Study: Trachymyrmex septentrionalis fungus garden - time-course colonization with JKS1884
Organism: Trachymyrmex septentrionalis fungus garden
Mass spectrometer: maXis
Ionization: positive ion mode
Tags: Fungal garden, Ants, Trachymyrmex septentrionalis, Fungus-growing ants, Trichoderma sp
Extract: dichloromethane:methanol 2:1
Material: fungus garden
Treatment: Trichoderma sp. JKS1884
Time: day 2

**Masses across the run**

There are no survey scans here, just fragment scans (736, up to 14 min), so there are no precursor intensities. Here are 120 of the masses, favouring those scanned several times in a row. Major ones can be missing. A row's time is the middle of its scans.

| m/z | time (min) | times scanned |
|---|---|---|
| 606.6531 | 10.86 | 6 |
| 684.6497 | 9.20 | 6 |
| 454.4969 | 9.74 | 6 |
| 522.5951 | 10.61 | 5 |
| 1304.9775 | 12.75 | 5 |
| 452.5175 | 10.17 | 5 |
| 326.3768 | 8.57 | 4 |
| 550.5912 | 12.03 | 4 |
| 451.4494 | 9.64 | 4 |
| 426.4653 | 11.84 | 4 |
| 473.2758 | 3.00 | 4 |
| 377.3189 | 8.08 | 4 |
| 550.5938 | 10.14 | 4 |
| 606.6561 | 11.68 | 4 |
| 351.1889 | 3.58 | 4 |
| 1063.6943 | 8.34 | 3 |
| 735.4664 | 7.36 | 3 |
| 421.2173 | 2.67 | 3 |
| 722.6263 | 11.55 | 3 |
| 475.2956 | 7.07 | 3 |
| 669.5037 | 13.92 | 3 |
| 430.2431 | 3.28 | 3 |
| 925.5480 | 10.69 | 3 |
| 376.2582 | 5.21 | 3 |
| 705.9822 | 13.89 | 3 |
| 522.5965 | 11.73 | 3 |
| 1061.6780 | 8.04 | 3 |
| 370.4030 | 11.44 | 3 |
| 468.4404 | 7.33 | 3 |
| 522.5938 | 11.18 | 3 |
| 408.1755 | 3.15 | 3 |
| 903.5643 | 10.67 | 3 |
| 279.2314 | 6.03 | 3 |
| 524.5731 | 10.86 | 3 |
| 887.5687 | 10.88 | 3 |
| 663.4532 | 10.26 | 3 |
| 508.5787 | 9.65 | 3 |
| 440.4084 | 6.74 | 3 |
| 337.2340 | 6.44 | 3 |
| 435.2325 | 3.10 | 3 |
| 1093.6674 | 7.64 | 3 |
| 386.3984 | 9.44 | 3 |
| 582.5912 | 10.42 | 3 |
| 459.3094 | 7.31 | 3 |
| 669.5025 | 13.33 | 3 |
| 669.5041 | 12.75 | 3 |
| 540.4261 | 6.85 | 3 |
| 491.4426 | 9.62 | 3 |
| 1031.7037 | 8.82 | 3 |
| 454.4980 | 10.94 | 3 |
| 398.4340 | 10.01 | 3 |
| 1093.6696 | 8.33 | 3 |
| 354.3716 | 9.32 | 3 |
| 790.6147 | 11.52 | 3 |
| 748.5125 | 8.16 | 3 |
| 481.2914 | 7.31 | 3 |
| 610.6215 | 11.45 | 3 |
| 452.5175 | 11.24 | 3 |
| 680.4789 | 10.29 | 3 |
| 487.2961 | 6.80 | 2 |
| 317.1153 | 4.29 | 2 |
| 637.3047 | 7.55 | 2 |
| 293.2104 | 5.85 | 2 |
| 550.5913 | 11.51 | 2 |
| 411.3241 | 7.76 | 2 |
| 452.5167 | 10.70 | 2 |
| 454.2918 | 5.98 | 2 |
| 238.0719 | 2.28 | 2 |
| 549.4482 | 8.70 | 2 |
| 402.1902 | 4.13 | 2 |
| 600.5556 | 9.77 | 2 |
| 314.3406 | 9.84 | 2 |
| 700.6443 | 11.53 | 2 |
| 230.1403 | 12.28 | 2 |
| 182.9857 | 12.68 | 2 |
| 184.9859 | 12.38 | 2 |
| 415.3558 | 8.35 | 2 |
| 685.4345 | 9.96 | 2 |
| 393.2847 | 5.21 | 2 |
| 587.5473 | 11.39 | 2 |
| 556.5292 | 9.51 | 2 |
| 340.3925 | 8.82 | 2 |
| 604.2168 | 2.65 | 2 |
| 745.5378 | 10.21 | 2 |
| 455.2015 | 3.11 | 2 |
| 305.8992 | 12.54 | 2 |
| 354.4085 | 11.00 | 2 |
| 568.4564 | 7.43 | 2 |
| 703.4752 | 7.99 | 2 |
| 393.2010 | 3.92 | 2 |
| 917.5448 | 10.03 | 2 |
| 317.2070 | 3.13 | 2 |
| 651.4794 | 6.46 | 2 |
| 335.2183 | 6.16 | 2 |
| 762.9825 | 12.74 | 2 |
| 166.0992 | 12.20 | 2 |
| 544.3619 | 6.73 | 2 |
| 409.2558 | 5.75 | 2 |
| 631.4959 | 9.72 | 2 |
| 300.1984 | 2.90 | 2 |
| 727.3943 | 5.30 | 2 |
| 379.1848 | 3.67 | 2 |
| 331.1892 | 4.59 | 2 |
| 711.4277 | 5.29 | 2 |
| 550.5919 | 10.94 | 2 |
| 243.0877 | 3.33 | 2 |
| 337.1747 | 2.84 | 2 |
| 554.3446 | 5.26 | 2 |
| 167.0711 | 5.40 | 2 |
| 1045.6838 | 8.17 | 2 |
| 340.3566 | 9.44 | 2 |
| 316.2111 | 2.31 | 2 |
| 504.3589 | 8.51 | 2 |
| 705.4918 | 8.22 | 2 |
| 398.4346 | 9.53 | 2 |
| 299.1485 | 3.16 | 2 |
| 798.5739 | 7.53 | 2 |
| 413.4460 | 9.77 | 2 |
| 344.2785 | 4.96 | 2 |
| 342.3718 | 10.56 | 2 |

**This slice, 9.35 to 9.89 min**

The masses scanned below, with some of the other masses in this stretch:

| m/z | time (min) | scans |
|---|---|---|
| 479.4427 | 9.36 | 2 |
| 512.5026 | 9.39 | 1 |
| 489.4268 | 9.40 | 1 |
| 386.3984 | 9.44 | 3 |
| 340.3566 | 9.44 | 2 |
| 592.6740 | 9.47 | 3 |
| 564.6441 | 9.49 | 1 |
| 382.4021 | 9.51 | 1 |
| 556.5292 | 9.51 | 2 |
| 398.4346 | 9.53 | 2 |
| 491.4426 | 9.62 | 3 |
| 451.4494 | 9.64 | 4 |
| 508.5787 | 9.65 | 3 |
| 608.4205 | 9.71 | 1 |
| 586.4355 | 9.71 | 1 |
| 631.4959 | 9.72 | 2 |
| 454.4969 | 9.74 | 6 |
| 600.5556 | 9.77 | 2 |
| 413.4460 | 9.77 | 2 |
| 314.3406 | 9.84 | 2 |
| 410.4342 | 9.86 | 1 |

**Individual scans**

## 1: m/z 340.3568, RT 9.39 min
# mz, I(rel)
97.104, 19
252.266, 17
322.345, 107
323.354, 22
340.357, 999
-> The ion is C22H46NO+. A better scan would help confirm this.

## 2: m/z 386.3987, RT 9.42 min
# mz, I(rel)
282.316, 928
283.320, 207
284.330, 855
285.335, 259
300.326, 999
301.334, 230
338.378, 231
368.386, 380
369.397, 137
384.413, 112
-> Ion formula probably C24H52NO2+. Another ion of the same compound would help confirm this. (p = 0.61).
Assigned peaks:
  338.378: C23H48N+ (CH4O2 lost)
  300.326: C19H42NO+ (C5H10O lost)
  282.316: C19H40N+

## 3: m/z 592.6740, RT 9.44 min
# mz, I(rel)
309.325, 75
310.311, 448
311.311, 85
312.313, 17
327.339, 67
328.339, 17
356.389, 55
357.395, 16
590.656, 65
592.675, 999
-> Ion formula probably C41H86N+.

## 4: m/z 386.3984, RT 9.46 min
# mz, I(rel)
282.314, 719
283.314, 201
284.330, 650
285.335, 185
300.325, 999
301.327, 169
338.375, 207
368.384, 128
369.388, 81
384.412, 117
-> Ion formula probably C24H52NO2+. Another ion of the same compound would help confirm this.

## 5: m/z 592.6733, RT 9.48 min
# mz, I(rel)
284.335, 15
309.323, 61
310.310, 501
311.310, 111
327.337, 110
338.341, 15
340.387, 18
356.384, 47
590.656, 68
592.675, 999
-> Ion formula probably C41H86N+.

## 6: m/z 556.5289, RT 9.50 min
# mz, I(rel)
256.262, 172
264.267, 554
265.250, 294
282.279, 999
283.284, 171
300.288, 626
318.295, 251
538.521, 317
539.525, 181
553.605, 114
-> The ion is C34H70NO4+. A better scan would help confirm this.

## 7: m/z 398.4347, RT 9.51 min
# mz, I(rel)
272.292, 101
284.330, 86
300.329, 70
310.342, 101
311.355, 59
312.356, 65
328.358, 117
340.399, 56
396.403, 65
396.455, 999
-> Ion formula probably C26H56NO+. A better scan would help confirm this. Some main peaks are unassigned, so the spectrum may be mixed.

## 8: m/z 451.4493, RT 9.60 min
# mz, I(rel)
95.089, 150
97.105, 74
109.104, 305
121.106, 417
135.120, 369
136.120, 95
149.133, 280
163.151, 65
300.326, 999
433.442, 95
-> Ion formula probably C30H59O2+. A better scan would help confirm this. Some main peaks are unassigned, so the spectrum may be mixed.

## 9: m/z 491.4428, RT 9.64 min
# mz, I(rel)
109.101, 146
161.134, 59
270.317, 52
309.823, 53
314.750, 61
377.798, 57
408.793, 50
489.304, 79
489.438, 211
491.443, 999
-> Ion formula probably C30H60NaO3+. A better scan would help confirm this.

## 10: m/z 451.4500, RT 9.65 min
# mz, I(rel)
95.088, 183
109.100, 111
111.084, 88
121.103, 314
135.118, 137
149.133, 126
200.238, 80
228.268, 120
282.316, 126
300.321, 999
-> Ion formula probably C30H59O2+. A better scan would help confirm this. Some main peaks are unassigned, so the spectrum may be mixed.

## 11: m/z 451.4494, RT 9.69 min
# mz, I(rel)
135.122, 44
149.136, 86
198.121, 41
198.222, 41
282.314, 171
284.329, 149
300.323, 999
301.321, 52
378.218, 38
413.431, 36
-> Ion formula probably C30H59O2+. A better scan would help confirm this. Some main peaks are unassigned, so the spectrum may be mixed.

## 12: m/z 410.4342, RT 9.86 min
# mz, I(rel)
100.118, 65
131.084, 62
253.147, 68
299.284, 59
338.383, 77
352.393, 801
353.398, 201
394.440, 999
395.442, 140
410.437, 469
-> The ion is C27H56NO+. A better scan would help confirm this.

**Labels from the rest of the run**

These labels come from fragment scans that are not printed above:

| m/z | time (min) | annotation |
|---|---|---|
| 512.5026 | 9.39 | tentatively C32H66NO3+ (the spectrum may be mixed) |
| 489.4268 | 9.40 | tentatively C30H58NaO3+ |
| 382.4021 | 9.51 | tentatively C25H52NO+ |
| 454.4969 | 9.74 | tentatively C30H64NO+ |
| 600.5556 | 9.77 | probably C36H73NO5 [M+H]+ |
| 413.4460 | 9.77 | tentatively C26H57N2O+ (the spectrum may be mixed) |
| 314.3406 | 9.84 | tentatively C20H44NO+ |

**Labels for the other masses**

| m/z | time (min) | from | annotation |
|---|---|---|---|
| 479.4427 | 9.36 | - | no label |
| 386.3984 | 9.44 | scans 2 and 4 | tentatively C24H52NO2+ |
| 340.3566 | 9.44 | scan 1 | probably C22H46NO+ |
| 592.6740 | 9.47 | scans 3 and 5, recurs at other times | tentatively C41H86N+ (perhaps background, or a peak's tail) |
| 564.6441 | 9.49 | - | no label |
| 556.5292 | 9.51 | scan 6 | probably C34H70NO4+ |
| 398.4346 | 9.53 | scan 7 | tentatively C26H56NO+ (the spectrum may be mixed) |
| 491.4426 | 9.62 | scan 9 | tentatively C30H60NaO3+ |
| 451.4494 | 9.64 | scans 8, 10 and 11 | tentatively C30H59O2+ (the spectrum may be mixed) |
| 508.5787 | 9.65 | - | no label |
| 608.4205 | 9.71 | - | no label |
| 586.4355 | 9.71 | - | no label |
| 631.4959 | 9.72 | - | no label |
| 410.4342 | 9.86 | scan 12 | probably C27H56NO+ |